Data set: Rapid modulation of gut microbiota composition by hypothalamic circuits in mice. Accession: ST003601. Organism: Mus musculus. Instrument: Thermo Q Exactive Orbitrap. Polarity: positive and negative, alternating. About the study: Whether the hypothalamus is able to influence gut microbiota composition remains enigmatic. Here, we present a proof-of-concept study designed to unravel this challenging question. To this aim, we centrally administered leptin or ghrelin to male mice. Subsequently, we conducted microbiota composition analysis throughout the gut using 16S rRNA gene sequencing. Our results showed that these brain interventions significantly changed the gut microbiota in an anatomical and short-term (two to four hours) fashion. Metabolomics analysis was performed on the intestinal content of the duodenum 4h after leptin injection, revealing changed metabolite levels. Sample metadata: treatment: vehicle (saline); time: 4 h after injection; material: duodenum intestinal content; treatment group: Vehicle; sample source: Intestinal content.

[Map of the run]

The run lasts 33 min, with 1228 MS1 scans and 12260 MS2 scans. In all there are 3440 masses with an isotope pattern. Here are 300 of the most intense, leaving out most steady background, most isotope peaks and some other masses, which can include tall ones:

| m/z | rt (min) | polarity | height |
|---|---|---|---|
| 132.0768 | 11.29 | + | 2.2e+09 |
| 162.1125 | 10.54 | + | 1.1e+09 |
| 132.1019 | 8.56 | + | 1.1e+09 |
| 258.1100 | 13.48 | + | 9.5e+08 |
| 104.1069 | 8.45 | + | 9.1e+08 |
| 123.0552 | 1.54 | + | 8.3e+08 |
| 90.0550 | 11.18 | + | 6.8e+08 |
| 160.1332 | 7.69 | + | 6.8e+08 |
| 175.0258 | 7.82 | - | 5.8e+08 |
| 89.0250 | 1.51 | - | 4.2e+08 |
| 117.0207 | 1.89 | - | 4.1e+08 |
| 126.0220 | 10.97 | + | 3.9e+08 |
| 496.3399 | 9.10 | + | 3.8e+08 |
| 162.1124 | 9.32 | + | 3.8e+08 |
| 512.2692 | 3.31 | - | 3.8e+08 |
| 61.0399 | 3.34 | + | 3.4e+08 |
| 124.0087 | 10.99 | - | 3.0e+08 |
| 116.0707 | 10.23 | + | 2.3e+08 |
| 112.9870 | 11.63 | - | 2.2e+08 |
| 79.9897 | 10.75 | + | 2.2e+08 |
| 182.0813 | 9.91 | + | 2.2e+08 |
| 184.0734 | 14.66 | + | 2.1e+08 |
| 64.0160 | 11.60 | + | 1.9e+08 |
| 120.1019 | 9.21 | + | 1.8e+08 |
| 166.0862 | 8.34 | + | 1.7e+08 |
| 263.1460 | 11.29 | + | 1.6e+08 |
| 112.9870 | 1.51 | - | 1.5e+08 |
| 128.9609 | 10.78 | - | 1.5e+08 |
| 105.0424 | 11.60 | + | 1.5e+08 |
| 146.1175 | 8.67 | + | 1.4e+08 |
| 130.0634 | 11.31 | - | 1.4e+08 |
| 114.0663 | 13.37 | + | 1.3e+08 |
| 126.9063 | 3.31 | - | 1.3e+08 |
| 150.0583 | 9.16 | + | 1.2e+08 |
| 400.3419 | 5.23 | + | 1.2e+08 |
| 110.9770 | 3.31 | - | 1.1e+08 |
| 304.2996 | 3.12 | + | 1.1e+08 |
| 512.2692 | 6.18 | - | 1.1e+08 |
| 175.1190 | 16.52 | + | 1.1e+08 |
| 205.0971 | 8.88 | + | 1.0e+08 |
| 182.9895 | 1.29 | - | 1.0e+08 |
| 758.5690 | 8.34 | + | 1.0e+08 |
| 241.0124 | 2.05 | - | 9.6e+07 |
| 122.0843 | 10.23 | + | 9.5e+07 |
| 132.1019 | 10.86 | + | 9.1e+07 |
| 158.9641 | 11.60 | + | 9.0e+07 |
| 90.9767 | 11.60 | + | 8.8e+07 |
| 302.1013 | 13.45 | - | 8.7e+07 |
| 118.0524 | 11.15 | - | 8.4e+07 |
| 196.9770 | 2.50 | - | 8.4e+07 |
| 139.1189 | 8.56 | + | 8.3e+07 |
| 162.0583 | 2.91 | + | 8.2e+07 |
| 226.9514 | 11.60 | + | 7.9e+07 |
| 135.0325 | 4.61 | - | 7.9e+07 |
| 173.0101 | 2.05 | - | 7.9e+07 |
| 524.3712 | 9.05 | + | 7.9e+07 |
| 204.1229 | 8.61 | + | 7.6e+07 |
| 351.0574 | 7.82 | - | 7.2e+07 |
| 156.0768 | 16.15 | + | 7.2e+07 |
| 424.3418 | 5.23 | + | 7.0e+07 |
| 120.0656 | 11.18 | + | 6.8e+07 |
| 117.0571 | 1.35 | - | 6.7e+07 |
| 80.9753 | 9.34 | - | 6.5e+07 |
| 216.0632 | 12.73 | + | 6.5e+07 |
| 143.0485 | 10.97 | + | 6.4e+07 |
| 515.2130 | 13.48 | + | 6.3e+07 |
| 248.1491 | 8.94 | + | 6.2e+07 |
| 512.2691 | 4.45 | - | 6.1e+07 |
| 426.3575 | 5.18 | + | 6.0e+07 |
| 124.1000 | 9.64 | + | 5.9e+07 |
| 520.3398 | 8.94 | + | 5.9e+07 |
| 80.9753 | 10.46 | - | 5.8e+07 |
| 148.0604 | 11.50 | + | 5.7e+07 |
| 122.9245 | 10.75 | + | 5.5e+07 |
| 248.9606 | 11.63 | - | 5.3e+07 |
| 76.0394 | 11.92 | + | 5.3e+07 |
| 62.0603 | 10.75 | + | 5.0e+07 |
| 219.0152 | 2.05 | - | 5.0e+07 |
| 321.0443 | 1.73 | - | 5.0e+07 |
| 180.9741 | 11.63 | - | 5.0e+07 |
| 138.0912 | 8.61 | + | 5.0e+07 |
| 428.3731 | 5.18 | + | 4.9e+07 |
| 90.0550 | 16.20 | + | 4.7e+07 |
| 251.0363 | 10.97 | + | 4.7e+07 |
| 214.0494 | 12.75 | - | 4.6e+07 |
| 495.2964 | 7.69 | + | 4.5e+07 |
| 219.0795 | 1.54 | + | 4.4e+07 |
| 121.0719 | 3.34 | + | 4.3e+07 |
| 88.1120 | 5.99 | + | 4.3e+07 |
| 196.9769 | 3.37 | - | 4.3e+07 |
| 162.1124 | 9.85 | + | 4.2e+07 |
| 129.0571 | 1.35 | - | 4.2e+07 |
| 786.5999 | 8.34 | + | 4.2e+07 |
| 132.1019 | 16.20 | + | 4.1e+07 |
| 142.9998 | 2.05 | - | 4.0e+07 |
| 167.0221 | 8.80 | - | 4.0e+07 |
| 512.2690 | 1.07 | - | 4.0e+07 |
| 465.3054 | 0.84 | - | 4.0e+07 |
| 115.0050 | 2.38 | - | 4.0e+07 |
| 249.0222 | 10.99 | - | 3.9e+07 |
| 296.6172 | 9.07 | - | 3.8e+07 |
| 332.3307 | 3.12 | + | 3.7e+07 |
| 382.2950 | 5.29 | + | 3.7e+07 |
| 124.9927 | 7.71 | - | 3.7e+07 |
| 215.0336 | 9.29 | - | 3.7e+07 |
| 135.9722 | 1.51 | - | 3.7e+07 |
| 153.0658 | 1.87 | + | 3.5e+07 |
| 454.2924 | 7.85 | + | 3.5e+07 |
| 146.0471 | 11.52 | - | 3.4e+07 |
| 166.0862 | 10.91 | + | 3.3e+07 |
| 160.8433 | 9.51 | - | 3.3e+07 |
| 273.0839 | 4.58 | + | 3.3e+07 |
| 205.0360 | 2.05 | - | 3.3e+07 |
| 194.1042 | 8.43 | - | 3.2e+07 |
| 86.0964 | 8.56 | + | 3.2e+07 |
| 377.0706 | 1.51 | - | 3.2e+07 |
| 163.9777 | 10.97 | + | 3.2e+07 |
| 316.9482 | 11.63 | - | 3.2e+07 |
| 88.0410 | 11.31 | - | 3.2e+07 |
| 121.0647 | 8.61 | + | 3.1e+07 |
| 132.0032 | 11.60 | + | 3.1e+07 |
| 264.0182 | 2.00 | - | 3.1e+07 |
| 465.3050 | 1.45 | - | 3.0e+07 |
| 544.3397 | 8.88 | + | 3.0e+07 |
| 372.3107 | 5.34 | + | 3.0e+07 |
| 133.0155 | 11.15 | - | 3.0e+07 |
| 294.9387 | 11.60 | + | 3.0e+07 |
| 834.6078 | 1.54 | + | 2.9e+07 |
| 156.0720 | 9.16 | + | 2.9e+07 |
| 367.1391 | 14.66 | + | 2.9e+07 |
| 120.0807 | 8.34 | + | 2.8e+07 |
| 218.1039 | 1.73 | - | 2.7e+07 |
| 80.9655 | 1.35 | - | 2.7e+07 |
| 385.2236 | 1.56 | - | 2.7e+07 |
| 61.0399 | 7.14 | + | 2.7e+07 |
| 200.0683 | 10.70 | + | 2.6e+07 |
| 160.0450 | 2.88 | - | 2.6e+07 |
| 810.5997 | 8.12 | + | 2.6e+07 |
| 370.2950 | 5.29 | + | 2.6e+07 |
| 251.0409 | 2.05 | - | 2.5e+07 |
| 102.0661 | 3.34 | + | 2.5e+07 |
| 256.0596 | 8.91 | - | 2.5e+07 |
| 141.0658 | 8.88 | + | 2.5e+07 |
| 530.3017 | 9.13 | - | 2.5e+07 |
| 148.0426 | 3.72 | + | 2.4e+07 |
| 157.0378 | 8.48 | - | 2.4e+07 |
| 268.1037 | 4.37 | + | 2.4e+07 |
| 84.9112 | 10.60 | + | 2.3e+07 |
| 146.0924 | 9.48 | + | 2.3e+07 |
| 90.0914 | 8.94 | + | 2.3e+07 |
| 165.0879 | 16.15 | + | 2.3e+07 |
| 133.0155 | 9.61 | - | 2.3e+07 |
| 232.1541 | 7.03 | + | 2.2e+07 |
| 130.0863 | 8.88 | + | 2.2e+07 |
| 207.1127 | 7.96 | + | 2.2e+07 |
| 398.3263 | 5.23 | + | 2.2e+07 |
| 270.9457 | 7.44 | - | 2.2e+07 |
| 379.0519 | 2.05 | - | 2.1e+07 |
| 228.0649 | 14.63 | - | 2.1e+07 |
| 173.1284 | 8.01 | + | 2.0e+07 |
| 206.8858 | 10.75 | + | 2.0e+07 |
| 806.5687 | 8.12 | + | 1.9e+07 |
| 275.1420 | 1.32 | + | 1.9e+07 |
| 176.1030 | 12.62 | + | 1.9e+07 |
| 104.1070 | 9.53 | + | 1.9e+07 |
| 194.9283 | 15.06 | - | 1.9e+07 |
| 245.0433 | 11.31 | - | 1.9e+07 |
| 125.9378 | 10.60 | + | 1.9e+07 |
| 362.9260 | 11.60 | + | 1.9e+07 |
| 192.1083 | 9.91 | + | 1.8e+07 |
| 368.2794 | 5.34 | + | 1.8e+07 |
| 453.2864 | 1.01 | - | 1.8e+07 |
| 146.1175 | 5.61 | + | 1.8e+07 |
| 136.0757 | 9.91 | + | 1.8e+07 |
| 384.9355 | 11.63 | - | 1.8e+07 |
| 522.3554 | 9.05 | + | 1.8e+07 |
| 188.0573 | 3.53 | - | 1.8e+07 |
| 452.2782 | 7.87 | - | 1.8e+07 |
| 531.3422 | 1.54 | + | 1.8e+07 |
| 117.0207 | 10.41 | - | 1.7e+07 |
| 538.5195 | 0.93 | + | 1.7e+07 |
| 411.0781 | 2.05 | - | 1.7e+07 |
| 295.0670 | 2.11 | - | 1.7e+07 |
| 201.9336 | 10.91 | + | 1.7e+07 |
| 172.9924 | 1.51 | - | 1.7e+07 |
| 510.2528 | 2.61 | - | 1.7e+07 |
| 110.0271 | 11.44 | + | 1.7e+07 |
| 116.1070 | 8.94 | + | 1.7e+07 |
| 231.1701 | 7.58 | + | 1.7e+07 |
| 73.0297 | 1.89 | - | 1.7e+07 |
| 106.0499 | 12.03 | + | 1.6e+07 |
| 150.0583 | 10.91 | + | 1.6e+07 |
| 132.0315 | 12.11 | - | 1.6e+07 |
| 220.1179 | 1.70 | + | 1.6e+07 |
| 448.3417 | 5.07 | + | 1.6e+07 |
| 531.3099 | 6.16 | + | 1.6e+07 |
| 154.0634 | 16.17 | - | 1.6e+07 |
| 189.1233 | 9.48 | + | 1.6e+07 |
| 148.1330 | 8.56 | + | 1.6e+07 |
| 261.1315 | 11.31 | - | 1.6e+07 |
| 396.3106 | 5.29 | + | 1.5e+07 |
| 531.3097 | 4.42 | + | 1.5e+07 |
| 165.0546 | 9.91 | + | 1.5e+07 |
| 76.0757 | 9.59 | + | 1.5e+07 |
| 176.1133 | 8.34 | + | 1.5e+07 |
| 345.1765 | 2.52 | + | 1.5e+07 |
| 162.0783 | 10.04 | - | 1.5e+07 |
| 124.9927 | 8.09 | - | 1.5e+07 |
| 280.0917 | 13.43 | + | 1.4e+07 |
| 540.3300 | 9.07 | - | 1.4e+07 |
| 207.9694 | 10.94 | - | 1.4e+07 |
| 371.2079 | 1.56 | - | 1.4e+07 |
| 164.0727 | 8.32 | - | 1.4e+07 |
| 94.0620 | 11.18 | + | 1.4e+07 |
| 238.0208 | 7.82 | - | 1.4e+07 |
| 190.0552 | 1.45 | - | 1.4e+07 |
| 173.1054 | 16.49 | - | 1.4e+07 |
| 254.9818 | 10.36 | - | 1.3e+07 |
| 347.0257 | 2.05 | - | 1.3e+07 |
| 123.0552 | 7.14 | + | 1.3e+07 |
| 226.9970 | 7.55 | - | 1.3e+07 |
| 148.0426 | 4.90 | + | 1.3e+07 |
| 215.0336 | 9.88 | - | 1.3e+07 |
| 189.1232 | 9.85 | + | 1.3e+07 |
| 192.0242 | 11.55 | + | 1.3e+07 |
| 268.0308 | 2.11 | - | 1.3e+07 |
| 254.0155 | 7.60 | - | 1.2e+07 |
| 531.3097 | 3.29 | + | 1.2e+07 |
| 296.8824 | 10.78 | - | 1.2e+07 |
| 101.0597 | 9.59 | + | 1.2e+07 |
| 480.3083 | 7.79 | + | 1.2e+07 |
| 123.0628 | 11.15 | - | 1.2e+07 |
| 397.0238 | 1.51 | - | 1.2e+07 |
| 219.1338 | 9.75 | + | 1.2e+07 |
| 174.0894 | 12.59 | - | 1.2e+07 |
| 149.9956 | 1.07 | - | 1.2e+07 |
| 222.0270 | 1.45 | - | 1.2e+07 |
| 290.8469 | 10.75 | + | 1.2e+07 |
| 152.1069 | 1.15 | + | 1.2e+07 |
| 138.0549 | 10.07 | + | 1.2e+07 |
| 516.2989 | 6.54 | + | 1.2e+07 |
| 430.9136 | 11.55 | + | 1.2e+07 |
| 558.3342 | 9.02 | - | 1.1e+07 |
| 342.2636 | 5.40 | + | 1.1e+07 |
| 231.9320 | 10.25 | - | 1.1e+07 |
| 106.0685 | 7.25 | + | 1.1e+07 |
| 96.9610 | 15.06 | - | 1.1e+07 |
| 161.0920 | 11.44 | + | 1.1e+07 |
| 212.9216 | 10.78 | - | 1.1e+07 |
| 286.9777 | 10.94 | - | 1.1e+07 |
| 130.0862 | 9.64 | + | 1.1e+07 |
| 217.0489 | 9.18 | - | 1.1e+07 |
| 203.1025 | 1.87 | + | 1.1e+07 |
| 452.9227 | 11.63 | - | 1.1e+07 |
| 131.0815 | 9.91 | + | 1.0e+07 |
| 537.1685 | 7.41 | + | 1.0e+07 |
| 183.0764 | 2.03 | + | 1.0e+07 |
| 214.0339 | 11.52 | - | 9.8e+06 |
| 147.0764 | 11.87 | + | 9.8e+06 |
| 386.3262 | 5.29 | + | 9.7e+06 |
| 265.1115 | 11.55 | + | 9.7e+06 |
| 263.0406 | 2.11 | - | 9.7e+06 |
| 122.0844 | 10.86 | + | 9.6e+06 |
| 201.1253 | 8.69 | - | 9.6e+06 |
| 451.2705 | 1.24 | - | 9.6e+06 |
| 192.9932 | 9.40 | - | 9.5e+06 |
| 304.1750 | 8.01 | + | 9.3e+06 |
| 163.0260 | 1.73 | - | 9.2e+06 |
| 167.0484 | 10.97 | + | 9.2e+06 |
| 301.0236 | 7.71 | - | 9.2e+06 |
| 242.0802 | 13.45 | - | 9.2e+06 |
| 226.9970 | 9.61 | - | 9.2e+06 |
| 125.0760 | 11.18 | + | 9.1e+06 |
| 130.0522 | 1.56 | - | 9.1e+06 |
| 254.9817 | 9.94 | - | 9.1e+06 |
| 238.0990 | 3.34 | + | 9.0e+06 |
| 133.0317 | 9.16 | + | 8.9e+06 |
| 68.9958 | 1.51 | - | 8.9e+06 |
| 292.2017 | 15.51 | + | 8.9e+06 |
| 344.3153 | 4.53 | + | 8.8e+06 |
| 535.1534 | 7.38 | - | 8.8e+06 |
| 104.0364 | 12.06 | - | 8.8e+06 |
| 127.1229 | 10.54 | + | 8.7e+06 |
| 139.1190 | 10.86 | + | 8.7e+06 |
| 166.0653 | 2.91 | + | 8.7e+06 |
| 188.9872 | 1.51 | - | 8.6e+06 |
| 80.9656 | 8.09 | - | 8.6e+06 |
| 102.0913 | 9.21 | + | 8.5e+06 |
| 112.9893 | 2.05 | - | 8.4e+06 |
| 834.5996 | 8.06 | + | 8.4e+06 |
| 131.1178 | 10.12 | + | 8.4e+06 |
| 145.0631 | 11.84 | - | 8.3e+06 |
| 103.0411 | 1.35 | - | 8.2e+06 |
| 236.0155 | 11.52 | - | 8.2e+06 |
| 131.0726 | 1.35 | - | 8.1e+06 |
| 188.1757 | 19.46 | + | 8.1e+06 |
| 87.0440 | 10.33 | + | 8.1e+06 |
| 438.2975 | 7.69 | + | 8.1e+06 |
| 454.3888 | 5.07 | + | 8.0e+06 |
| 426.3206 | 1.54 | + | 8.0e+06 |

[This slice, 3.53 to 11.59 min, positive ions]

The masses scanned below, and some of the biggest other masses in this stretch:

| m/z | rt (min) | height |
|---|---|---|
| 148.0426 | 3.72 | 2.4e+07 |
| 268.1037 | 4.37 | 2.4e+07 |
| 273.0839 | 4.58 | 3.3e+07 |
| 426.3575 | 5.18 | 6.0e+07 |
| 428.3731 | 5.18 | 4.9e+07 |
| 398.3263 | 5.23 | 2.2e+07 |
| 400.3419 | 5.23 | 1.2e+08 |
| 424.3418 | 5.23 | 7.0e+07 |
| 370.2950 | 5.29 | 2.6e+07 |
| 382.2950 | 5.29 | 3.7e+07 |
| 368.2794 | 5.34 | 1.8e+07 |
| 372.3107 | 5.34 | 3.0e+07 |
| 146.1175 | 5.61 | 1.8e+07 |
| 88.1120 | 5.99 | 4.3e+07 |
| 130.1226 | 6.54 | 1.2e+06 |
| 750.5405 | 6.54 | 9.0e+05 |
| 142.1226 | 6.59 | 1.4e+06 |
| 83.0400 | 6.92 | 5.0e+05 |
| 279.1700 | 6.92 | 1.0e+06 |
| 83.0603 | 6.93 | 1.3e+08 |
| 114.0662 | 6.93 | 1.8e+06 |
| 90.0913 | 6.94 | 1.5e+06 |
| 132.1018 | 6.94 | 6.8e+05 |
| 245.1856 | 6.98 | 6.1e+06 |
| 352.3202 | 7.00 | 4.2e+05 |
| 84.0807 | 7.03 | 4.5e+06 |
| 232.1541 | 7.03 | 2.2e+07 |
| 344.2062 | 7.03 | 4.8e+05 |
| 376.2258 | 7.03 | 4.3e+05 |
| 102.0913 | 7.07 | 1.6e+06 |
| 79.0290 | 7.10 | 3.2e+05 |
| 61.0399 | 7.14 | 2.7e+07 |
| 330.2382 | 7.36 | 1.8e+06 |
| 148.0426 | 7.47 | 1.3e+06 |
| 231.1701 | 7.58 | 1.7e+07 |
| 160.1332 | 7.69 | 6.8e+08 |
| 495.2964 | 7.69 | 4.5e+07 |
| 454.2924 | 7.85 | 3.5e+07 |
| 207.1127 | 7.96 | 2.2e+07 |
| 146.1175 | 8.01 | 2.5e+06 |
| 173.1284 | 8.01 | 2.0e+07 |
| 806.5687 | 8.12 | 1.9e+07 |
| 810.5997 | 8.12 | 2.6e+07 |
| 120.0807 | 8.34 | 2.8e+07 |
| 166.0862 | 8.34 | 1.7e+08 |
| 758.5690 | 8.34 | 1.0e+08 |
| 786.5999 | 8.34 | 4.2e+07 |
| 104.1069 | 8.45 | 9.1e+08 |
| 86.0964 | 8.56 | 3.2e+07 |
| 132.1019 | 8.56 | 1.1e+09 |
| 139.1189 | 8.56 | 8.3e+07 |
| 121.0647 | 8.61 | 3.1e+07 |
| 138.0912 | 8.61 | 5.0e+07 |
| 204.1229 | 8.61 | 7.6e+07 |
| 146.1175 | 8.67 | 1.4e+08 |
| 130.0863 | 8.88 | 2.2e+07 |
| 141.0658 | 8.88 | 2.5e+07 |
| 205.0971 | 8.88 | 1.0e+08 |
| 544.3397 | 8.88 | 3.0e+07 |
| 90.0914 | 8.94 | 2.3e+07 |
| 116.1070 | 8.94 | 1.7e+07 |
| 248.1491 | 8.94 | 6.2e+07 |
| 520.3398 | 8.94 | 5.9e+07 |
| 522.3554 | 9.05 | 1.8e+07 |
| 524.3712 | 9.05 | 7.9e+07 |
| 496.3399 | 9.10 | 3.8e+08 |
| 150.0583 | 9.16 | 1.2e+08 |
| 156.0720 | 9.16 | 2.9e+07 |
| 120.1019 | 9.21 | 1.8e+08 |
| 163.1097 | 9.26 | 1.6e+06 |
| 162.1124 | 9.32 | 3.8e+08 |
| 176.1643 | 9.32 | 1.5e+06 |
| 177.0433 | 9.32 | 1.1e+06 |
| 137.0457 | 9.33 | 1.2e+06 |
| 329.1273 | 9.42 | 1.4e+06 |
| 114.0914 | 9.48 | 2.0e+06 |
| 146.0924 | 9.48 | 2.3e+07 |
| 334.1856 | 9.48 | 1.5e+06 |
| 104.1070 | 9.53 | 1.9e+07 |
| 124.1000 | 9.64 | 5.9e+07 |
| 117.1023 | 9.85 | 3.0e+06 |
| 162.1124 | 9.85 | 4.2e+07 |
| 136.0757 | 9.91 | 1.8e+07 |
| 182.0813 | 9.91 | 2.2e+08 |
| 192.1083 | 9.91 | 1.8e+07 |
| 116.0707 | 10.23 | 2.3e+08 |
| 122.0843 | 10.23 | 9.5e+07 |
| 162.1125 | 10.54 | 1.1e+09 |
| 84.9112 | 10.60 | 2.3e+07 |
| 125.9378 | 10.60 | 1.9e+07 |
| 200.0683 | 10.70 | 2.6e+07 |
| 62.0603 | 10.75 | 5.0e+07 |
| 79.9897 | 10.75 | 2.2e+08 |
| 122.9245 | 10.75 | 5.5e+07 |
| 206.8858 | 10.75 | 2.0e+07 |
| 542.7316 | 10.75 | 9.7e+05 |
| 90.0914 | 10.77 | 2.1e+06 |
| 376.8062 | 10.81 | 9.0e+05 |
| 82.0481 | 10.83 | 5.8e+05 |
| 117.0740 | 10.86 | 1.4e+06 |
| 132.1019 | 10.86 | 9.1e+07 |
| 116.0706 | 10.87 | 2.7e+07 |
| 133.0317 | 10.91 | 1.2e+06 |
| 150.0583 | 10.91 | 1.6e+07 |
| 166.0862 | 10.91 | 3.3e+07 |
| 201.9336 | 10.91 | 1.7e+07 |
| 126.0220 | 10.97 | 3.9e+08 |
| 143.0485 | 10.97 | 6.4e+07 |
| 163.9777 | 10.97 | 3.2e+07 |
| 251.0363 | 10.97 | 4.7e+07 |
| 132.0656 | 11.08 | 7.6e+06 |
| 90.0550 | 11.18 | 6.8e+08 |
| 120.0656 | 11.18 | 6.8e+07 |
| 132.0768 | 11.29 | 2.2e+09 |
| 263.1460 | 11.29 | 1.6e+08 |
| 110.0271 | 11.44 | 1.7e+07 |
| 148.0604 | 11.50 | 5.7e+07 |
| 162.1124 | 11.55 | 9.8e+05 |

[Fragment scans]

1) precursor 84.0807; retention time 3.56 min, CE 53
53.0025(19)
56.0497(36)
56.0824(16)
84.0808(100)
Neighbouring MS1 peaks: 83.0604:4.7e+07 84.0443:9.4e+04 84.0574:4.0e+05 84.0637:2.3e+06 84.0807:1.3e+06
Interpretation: Mass differences fit C2H4 to 56.0497. C5H10N+; most likely C5H9N as [M+H]+. No structure assigned. The spectrum may be mixed.
Candidates for C5H9N [M+H]+, with the chance of each: Pentanenitrile, CCCCC#N: 0.33; 2-Methylbutyronitrile, CCC(C)C#N: 0.04; something else: 0.63

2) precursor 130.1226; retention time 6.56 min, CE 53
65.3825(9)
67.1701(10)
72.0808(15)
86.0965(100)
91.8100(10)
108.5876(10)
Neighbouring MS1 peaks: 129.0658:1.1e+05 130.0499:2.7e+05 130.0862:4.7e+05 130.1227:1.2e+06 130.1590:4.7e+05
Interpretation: Assigned product ions: 86.0965 C5H12N+, 72.0808 C4H10N+. C7H16NO+; most likely C7H15NO as [M+H]+. No structure assigned. The spectrum may be mixed.

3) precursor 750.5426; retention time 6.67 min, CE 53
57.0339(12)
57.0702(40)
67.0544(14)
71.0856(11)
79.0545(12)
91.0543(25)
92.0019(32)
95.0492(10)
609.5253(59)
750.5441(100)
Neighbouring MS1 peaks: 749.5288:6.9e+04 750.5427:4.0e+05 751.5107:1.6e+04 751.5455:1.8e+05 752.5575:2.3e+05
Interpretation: Mass differences fit C2H8NO4P to 609.5253. The ion is C43H77NO7P+. Likely class: Glycerophospholipids. A better scan would help confirm this.

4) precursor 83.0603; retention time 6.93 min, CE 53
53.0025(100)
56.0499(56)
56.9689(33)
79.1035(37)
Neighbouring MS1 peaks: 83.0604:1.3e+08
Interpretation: Mass differences fit HCN to 56.0499. C4H7N2+; most likely C4H6N2 as [M+H]+. No structure assigned. Some main peaks are unassigned, so the spectrum may be mixed.

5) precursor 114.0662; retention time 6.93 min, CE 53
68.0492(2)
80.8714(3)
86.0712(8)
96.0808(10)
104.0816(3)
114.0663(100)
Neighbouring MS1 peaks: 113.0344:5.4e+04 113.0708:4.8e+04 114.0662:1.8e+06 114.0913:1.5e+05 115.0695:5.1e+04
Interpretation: Mass differences fit CO to 86.0712. Tentative composition C4H8N3O+.

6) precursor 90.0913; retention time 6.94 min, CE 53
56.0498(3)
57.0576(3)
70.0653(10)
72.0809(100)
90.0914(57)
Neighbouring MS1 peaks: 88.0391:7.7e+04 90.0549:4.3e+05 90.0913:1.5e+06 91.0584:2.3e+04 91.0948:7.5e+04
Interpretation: Mass differences fit H2O to 72.0809. Likely Dimethylethanolamine, CN(C)CCO (C4H11NO, [M+H]+). Likely class: Organonitrogen compounds.
Candidates for C4H11NO [M+H]+, with the chance of each: Dimethylethanolamine, CN(C)CCO: 0.77; something else: 0.23

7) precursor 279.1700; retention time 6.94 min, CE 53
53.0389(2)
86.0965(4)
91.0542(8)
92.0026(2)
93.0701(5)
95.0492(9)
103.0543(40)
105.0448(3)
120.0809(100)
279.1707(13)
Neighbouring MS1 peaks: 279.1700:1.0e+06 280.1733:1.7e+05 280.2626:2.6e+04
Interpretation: Assigned ions: 120.0809 C8H10N+, 103.0543 C8H7+, 95.0492 C6H7O+. [M+H]+ of C15H22N2O3; a weak lead is 2-[[(2S)-2-amino-3-phenylpropanoyl]amino]hexanoic acid, CCCCC(NC(=O)C(N)Cc1ccccc1)C(=O)O or something close to it.

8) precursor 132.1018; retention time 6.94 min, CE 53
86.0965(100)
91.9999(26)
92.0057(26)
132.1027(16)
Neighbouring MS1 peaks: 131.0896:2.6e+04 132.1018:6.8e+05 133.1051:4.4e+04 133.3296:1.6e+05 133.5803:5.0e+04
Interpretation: Mass differences fit CH2O2 to 86.0965. C6H14NO2+; most likely C6H13NO2 as [M+H]+. No structure assigned.
Candidates for C6H13NO2 [M+H]+, with the chance of each: Isoleucine, CCC(C)C(N)C(=O)O: 0.27; Leucine, CC(C)CC(N)C(=O)O: 0.03; something else: 0.70

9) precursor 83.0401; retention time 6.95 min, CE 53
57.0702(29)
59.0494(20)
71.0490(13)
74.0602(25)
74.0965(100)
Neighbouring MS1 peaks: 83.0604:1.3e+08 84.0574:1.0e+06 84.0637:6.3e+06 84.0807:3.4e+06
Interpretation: No formula scored well. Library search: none. The spectrum may be mixed.

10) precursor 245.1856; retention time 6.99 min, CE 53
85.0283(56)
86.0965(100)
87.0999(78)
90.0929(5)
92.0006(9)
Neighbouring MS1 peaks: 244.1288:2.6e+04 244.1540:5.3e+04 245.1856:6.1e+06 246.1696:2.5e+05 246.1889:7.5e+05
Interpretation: Assigned ions: 86.0965 C5H12N+, 85.0283 C4H5O2+. [M+H]+ of C12H24N2O3; a weak lead is Leucylleucine, CC(C)CC(N)C(=O)NC(CC(C)C)C(=O)O or something close to it.
Candidates for C12H24N2O3 [M+H]+, with the chance of each: Leucylleucine, CC(C)CC(N)C(=O)NC(CC(C)C)C(=O)O: 0.34; something else: 0.66

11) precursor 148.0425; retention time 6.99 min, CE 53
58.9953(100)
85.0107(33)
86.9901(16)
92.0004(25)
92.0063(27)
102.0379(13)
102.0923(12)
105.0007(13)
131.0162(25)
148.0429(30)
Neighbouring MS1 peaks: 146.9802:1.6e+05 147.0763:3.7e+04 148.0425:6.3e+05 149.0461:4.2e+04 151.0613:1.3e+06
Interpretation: Mass differences fit NH3 to 131.0162, CH2O2 to 102.0379. Fragment formulas: 131.0162 C5H7O2S+, 105.0007 C3H5O2S+, 102.0379 C4H8NS+, 86.9901 C3H3OS+, 85.0107 C4H5S+, 58.9953 C2H3S+. Tentatively 2-methyl-1,3-thiazolidine-4-carboxylic acid, CC1NC(C(=O)O)CS1 (C5H9NO2S, [M+H]+). Likely class: Carboxylic acids and derivatives.
Candidates for C5H9NO2S [M+H]+, with the chance of each: 2-methyl-1,3-thiazolidine-4-carboxylic acid, CC1NC(C(=O)O)CS1: 0.67; something else: 0.33

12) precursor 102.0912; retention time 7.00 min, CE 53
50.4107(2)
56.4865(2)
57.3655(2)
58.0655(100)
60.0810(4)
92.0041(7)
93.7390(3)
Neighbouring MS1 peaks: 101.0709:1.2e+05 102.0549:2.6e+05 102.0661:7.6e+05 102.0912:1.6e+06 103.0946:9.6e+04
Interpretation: Peaks explained: 60.0810 C3H10N+, 58.0655 C3H8N+. The ion is C5H12NO+.

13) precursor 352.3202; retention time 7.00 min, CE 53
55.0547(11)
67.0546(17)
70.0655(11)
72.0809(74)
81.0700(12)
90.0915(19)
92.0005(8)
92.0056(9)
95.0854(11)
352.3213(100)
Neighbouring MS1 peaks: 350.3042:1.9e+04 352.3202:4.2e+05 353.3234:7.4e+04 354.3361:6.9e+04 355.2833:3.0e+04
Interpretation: Peaks explained: 90.0915 C4H12NO+, 81.0700 C6H9+, 72.0809 C4H10N+, 67.0546 C5H7+. [M+H]+ of C22H41NO2; a weak lead is 2-(dimethylamino)ethyl (9Z,12Z)-octadeca-9,12-dienoate, CCCCCC=CCC=CCCCCCCCC(=O)OCCN(C)C or something close to it. Likely class: Fatty Acyls.

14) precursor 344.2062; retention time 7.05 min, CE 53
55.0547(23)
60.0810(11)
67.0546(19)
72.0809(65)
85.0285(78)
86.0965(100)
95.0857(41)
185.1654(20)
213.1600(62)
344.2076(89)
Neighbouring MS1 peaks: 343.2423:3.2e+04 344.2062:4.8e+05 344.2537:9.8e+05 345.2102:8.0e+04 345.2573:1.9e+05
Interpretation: Assigned ions: 95.0857 C7H11+, 86.0965 C5H12N+, 85.0285 C4H5O2+, 72.0809 C4H10N+, 67.0546 C5H7+, 55.0547 C4H7+. A weak lead: CAR 10:2;O2, C17H29NO6, [M+H]+. The spectrum may be mixed.

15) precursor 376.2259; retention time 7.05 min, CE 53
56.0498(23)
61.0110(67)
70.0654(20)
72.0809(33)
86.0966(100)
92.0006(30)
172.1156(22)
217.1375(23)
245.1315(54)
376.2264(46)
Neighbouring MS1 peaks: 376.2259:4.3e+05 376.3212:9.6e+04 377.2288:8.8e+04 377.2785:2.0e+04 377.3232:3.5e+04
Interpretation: C17H34N3O4S+; most likely C17H33N3O4S as [M+H]+. No structure assigned.

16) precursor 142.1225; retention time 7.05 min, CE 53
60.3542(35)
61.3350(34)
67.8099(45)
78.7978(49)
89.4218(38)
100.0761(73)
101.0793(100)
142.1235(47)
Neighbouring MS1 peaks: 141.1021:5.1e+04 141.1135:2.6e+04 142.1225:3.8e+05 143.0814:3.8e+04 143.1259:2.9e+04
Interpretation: Mass differences fit C3H6 to 100.0761. C8H16NO+; most likely C8H15NO as [M+H]+. No structure assigned. Some main peaks are unassigned, so the spectrum may be mixed.

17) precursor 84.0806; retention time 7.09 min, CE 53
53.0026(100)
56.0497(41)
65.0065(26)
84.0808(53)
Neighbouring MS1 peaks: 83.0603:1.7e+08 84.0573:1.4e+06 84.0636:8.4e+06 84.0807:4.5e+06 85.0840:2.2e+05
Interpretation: Mass differences fit C2H4 to 56.0497. The ion is C5H10N+. A better scan would help confirm this. The spectrum may be mixed.

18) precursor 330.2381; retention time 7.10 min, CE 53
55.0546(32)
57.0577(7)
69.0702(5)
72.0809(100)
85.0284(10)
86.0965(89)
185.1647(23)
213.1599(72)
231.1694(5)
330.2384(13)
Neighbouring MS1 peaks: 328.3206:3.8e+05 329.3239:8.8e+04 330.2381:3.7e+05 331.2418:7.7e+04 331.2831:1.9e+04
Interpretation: Fragment formulas: 213.1599 C11H21N2O2+, 86.0965 C5H12N+, 72.0809 C4H10N+, 55.0546 C4H7+. [M+H]+ of C16H31N3O4; a weak lead is Val-Val-Ile, CCC(C)C(NC(=O)C(NC(=O)C(N)C(C)C)C(C)C)C(=O)O or something close to it.
Candidates for C16H31N3O4 [M+H]+, with the chance of each: Val-Val-Ile, CCC(C)C(NC(=O)C(NC(=O)C(N)C(C)C)C(C)C)C(=O)O: 0.21; Val-Ile-Val, CCC(C)C(NC(=O)C(N)C(C)C)C(=O)NC(C(=O)O)C(C)C: 0.13; something else: 0.66

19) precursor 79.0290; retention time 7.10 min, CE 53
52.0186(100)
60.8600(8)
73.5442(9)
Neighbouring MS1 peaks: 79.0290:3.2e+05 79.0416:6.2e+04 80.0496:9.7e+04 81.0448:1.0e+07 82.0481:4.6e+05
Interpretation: Mass differences fit HCN to 52.0186. C4H3N2+; most likely C4H2N2 as [M+H]+. No structure assigned. A better scan would help confirm this.
Candidates for C4H2N2 [M+H]+, with the chance of each: fumaronitrile, N#CC=CC#N: 0.33; something else: 0.67

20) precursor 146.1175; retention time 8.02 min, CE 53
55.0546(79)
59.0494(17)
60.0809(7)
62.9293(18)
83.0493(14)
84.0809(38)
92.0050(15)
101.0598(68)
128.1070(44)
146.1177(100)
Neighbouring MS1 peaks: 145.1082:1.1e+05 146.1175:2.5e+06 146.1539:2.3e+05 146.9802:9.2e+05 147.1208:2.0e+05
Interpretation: Fragments: 128.1070 C7H14NO+, 101.0598 C5H9O2+, 84.0809 C5H10N+, 55.0546 C4H7+. The ion is C7H16NO2+.

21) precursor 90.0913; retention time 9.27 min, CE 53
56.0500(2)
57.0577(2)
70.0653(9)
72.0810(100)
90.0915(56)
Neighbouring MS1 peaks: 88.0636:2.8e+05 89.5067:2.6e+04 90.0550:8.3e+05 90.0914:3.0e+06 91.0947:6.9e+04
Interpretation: Mass differences fit H2O to 72.0810. Likely Dimethylethanolamine, CN(C)CCO (C4H11NO, [M+H]+).
Candidates for C4H11NO [M+H]+, with the chance of each: Dimethylethanolamine, CN(C)CCO: 0.77; something else: 0.23

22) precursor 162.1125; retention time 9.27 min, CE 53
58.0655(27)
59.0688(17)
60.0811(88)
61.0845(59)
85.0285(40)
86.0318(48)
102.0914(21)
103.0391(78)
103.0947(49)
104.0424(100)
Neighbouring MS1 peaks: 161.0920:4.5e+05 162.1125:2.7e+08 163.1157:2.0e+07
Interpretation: Mass differences fit C3H9N to 103.0391, C2H4O2 to 102.0914. Fragment formulas: 103.0391 C4H7O3+, 85.0285 C4H5O2+, 60.0811 C3H10N+, 58.0655 C3H8N+. The ion is C7H16NO3+. Likely class: Organonitrogen compounds.

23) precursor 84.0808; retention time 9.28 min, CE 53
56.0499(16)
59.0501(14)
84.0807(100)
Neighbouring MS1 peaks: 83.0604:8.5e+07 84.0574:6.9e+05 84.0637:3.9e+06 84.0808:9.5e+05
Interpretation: Mass differences fit C2H4 to 56.0499. The ion is C5H10N+. A better scan would help confirm this. The spectrum may be mixed.
Candidates for C5H9N [M+H]+, with the chance of each: Pentanenitrile, CCCCC#N: 0.18; 2-ethenylazetidine, C=CC1CCN1: 0.03; 2-Methylbutyronitrile, CCC(C)C#N: 0.03; 1-methyl-1-azaspiro[2.2]pentane, CN1CC12CC2: 0.03; Tetrahydropyridine, C1=CNCCC1: 0.03; something else: 0.70

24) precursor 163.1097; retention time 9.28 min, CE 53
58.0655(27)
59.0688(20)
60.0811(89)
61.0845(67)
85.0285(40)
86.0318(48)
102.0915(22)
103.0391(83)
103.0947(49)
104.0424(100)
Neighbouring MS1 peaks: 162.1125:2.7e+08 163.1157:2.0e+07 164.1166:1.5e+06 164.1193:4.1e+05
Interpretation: Small ions: 103.0391 C4H7O3+, 102.0915 C5H12NO+, 60.0811 C3H10N+, 58.0655 C3H8N+. No formula scored well. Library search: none. The spectrum may be mixed.

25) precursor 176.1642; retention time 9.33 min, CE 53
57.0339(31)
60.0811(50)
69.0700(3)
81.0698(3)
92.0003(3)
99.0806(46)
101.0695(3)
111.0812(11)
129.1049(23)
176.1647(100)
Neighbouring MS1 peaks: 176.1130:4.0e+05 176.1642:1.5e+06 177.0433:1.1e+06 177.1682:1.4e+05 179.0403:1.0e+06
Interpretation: Assigned product ions: 99.0806 C6H11O+, 81.0698 C6H9+, 60.0811 C3H10N+, 57.0339 C3H5O+. Tentative composition C9H22NO2+.
Candidates for C9H22NO2 [M]+, with the chance of each: CCC(O)CC(O)C[N+](C)(C)C (in silico): 0.09; 5,6-dihydroxyhexyl(trimethyl)azanium, C[N+](C)(C)CCCCC(O)CO: 0.07; Muscaridine, CC(O)C(O)CCC[N+](C)(C)C: 0.04; CCCC(O)C(O)C[N+](C)(C)C (in silico): 0.03; something else: 0.77

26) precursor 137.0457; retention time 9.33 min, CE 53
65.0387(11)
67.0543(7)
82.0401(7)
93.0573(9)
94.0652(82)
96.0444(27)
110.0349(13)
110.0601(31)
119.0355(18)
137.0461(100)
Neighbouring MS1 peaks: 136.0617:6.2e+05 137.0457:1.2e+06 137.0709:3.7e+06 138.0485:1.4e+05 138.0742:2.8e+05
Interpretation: C5H5N4O+; most likely C5H4N4O as [M+H]+. No structure assigned. The spectrum may be mixed.

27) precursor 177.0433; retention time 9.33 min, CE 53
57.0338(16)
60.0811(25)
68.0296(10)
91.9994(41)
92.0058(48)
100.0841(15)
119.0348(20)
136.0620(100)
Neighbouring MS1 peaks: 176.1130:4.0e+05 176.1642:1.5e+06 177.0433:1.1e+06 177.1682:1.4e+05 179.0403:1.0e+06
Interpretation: Small ions: 60.0811 C3H10N+, 57.0338 C3H5O+. No formula scored well. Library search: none.

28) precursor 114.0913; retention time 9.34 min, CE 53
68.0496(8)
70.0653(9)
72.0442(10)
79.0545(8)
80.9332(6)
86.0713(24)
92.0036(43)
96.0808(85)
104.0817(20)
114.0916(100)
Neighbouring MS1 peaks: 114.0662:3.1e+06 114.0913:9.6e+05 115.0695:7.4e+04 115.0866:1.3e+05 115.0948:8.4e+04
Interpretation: Mass differences fit H2O to 96.0808. Assigned ions: 96.0808 C6H10N+, 72.0442 C3H6NO+, 70.0653 C4H8N+. C6H12NO+; most likely C6H11NO as [M+H]+. No structure assigned. The spectrum may be mixed.

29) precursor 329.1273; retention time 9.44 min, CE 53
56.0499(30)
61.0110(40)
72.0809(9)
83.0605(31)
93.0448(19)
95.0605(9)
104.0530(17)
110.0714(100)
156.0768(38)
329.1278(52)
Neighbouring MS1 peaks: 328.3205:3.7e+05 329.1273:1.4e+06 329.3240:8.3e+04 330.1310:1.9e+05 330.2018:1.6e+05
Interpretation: Fragments: 156.0768 C6H10N3O2+, 110.0714 C5H8N3+, 83.0605 C4H7N2+, 61.0110 C2H5S+. C13H21N4O4S+; most likely C13H20N4O4S as [M+H]+. No structure assigned.
Candidates for C13H20N4O4S [M+H]+, with the chance of each: CSCCC(NC(C)=O)C(=O)NC(Cc1cnc[nH]1)C(=O)O (in silico): 0.21; something else: 0.79

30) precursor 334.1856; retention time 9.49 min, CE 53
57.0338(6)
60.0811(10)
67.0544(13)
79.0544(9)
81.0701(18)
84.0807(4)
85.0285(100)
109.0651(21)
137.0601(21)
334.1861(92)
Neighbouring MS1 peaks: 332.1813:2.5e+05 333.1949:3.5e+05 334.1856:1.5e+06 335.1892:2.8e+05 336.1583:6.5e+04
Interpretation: Assigned product ions: 137.0601 C8H9O2+, 109.0651 C7H9O+, 85.0285 C4H5O2+, 81.0701 C6H9+. The ion is C15H28NO7+.

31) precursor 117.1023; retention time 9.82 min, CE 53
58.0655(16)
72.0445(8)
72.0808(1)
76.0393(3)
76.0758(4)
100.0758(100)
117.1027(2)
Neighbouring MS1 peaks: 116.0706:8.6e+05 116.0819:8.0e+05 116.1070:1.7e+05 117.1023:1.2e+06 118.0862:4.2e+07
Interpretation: Fragment formulas: 100.0758 C5H10NO+, 72.0445 C3H6NO+, 58.0655 C3H8N+. C5H13N2O+; most likely C5H12N2O as [M+H]+. No structure assigned. Likely class: Carboxylic acids and derivatives.
Candidates for C5H12N2O [M+H]+, with the chance of each: N-monoacetylalkane-alpha,omega-diamine, CC(=O)NCCCN: 0.36; N-(3-aminopropyl)-N-methylformamide, CN(C=O)CCCN: 0.07; something else: 0.57

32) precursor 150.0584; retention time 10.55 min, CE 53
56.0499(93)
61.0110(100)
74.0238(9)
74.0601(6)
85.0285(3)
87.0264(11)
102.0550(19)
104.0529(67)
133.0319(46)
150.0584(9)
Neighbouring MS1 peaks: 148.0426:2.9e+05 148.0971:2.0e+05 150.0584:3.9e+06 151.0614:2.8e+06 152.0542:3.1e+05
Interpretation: Level 2: Methionine | C5H11NO2S | [M+H]+ | CSCCC(N)C(=O)O

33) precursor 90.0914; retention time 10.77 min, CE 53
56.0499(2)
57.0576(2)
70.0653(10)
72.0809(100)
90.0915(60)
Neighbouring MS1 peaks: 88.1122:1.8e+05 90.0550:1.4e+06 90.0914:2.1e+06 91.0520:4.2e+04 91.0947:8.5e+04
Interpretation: Mass differences fit H2O to 72.0809. Likely Dimethylethanolamine, CN(C)CCO (C4H11NO, [M+H]+).
Candidates for C4H11NO [M+H]+, with the chance of each: Dimethylethanolamine, CN(C)CCO: 0.77; something else: 0.23

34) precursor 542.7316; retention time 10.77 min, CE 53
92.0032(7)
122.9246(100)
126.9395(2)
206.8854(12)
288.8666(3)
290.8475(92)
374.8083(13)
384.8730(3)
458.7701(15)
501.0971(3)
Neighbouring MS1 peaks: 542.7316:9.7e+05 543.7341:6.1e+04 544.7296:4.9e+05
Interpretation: Reads as inorganic or metal-containing ion. A better scan would help confirm this.

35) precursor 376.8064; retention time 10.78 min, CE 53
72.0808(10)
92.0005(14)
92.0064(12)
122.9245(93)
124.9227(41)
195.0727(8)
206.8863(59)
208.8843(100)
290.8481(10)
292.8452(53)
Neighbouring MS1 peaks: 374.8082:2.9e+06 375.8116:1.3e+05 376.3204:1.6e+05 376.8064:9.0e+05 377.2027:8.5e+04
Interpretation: Reads as inorganic or metal-containing ion.

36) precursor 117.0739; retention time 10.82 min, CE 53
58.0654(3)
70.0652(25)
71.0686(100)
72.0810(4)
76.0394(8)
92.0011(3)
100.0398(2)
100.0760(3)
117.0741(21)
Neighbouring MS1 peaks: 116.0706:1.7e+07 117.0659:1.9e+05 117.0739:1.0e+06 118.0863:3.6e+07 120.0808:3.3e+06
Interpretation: Mass differences fit CH2O2 to 71.0686. The ion is C5H10NO2+. What was isolated is the M+1 isotope of that ion.

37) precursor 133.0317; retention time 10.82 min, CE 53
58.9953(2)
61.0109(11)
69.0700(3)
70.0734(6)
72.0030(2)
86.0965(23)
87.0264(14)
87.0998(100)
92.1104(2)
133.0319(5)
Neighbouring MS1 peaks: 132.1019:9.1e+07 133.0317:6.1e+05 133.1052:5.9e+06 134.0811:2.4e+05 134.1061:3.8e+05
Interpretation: This mass peaks at the same time as that of scan 32, and the two masses fit one molecule, C5H11NO2S, as [M+H]+ there and [M+H-NH3]+ here. From this scan alone: No formula scored well. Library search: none. The spectrum may be mixed.

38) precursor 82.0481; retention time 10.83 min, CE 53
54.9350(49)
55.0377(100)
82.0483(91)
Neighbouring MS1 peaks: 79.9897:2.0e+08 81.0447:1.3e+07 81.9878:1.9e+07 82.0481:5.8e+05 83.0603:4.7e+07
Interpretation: Mass differences fit HCN to 55.0377. The ion is C4H5N2+. What was isolated is the M+1 isotope of that ion. The spectrum may be mixed.

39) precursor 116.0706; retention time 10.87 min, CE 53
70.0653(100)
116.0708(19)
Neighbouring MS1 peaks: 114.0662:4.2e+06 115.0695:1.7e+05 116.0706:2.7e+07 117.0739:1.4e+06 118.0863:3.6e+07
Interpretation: Mass differences fit CH2O2 to 70.0653. C5H10NO2+; most likely C5H9NO2 as [M+H]+. No structure assigned. A better scan would help confirm this.
Candidates for C5H9NO2 [M+H]+, with the chance of each: Proline, O=C(O)C1CCCN1: 0.31; something else: 0.69

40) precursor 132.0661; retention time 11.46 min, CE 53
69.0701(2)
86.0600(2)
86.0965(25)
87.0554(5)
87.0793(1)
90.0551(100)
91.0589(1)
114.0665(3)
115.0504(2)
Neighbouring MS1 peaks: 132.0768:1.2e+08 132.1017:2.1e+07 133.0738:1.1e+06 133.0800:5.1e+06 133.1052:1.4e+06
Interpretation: C5H10NO3+; most likely C5H9NO3 as [M+H]+. No structure assigned.
Candidates for C5H9NO3 [M+H]+, with the chance of each: N-acetylalanine, CC(=O)NC(C)C(=O)O: 0.50; something else: 0.50

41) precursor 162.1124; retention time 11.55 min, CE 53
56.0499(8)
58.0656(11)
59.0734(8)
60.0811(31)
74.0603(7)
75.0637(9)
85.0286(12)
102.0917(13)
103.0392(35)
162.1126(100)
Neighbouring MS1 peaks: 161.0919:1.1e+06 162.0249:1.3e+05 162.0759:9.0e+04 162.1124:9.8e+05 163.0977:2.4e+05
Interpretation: Mass differences fit C3H9N to 103.0392, C2H4O2 to 102.0917. The ion is C7H16NO3+. A better scan would help confirm this.

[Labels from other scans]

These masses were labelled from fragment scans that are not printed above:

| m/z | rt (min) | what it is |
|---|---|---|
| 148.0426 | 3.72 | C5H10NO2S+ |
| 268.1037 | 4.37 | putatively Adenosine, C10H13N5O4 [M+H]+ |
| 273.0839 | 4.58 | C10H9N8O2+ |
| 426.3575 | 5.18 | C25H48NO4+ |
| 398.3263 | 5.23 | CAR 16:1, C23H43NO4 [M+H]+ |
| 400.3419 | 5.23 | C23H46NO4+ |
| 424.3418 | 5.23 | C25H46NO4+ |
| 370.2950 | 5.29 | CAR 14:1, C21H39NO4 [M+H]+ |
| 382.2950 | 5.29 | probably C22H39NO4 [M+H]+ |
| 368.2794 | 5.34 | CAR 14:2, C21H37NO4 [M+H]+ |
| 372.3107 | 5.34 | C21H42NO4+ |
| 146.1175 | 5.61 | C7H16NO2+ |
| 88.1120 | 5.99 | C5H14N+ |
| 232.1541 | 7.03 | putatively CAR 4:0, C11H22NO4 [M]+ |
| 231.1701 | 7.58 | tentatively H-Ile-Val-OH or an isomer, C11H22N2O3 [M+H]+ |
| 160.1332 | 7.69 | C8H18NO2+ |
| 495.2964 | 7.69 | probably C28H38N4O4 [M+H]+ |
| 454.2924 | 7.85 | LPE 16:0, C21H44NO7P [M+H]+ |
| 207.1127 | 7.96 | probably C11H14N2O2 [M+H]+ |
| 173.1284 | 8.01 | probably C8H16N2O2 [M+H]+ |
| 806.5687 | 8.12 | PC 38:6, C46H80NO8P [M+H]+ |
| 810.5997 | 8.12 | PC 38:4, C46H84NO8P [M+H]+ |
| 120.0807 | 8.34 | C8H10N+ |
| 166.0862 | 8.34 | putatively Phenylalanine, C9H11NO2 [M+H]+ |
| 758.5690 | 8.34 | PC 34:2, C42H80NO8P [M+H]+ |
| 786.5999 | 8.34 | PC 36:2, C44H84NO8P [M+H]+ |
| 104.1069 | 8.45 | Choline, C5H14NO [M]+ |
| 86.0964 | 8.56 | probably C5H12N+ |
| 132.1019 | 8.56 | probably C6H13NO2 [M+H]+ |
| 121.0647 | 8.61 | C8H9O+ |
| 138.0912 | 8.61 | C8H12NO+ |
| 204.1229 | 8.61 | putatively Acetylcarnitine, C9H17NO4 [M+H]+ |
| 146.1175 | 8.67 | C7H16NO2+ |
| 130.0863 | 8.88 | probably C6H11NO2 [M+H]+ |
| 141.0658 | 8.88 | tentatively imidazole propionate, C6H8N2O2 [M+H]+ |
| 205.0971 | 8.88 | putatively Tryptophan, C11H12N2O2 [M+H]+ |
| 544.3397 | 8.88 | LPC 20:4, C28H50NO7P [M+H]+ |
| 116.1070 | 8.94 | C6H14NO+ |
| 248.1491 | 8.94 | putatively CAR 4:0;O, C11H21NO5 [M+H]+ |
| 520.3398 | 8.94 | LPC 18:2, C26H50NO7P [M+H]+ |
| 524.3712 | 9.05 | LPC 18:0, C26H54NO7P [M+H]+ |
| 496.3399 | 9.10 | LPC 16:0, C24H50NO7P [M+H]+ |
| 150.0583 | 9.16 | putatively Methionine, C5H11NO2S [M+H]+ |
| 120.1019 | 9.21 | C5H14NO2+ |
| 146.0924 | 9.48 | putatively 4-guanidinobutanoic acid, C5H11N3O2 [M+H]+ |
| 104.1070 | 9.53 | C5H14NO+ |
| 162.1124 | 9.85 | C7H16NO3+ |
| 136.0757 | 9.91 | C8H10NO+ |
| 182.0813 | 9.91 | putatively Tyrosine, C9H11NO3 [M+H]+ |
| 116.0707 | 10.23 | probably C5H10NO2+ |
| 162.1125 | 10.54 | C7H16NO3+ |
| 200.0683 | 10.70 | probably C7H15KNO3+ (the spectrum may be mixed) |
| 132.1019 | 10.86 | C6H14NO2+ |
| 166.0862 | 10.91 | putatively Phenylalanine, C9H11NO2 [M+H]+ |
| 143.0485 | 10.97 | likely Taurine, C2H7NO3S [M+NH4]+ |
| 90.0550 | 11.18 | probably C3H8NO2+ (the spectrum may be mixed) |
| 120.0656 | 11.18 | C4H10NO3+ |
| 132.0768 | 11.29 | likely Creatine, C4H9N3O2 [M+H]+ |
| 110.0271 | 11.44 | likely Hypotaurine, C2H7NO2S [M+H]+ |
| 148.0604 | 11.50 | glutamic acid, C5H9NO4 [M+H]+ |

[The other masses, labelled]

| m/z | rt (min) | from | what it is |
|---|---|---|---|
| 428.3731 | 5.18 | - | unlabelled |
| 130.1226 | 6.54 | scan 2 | probably C7H15NO [M+H]+ (the spectrum may be mixed) |
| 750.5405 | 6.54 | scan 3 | probably C43H77NO7P+ |
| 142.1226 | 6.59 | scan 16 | probably C8H15NO [M+H]+ (the spectrum may be mixed) |
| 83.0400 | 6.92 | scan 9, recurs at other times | unlabelled (perhaps background, or a peak's tail) |
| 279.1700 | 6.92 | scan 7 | tentatively 2-[[(2S)-2-amino-3-phenylpropanoyl]amino]hexanoic acid or an isomer, C15H22N2O3 [M+H]+ |
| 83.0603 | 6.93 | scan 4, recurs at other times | probably C4H6N2 [M+H]+ (the spectrum may be mixed) (perhaps background, or a peak's tail) |
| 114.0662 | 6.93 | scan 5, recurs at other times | tentatively C4H8N3O+ (perhaps background, or a peak's tail) |
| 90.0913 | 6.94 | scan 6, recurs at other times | likely Dimethylethanolamine, C4H11NO [M+H]+ (perhaps background, or a peak's tail) |
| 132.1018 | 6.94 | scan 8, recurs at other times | probably C6H13NO2 [M+H]+ (perhaps background, or a peak's tail) |
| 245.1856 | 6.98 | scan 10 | tentatively Leucylleucine or an isomer, C12H24N2O3 [M+H]+ |
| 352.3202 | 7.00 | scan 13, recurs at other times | tentatively 2-(dimethylamino)ethyl (9Z,12Z)-octadeca-9,12-dienoate or an isomer, C22H41NO2 [M+H]+ (perhaps background, or a peak's tail) |
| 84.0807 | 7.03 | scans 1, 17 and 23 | probably C5H9N [M+H]+ (the spectrum may be mixed) |
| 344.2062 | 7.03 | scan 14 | tentatively CAR 10:2;O2, C17H29NO6 [M+H]+ (the spectrum may be mixed) |
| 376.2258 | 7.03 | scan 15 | probably C17H33N3O4S [M+H]+ |
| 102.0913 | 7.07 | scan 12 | C5H12NO+ |
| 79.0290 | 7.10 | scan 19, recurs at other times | probably C4H2N2 [M+H]+ (perhaps background, or a peak's tail) |
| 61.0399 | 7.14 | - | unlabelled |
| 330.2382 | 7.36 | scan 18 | tentatively Val-Val-Ile or an isomer, C16H31N3O4 [M+H]+ |
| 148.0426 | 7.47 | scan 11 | tentatively 2-methyl-1,3-thiazolidine-4-carboxylic acid, C5H9NO2S [M+H]+ |
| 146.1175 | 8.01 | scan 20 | C7H16NO2+ |
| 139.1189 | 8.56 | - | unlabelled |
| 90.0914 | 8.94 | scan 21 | likely Dimethylethanolamine, C4H11NO [M+H]+ |
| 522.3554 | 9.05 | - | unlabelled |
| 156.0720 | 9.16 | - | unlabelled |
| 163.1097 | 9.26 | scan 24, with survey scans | probably an isotope peak of 162.1124 |
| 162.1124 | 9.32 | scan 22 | C7H16NO3+ |
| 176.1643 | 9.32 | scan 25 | tentatively C9H22NO2+ |
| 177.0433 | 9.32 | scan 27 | unlabelled |
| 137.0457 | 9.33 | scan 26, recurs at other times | probably C5H4N4O [M+H]+ (the spectrum may be mixed) (perhaps background, or a peak's tail) |
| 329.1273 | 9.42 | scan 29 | probably C13H20N4O4S [M+H]+ |
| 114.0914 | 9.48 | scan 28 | probably C6H11NO [M+H]+ (the spectrum may be mixed) |
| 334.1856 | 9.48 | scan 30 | C15H28NO7+ |
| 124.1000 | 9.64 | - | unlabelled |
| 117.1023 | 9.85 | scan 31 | probably C5H12N2O [M+H]+ |
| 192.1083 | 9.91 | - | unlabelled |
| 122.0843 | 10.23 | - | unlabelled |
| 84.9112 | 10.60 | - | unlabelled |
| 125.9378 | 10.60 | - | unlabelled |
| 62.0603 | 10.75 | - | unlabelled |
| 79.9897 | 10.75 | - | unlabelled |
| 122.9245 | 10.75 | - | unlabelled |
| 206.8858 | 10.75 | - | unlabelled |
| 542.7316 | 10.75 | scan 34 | probably an inorganic or metal-containing ion |
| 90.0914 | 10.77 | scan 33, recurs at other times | likely Dimethylethanolamine, C4H11NO [M+H]+ (perhaps background, or a peak's tail) |
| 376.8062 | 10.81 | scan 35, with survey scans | probably an isotope peak of 374.8083 |
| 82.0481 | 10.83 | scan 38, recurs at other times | perhaps an isotope peak of C4H5N2+ (perhaps background, or a peak's tail) |
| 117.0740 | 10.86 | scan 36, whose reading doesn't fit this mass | unlabelled |
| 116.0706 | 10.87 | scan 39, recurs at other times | probably C5H9NO2 [M+H]+ (perhaps background, or a peak's tail) |
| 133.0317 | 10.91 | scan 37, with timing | probably [M+H-NH3]+ of the molecule that gives 150.0583 (putatively Methionine) |
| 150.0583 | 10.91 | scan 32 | putatively Methionine, C5H11NO2S [M+H]+ |
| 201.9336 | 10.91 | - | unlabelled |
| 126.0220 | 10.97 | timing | probably [M+H]+ of the molecule that gives 143.0485 (likely Taurine) |
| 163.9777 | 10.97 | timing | probably [M+K]+ of the molecule that gives 143.0485 (likely Taurine) |
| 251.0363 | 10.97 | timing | probably [2M+H]+ of the molecule that gives 143.0485 (likely Taurine) |
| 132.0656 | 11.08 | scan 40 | probably C5H9NO3 [M+H]+ |
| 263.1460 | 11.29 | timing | probably [2M+H]+ of the molecule that gives 132.0768 (likely Creatine) |
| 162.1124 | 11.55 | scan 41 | probably C7H16NO3+ |

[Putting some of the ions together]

- At 10.91 min, 2 masses probably come from one molecule, putatively Methionine (C5H11NO2S): 150.0583 [M+H]+ and 133.0317 [M+H-NH3]+.
- At 10.97 min, 4 masses probably come from one molecule, likely Taurine (C2H7NO3S): 143.0485 [M+NH4]+, 126.0220 [M+H]+, 163.9777 [M+K]+ and 251.0363 [2M+H]+.
- At 11.29 min, 2 masses probably come from one molecule, likely Creatine (C4H9N3O2): 132.0768 [M+H]+ and 263.1460 [2M+H]+.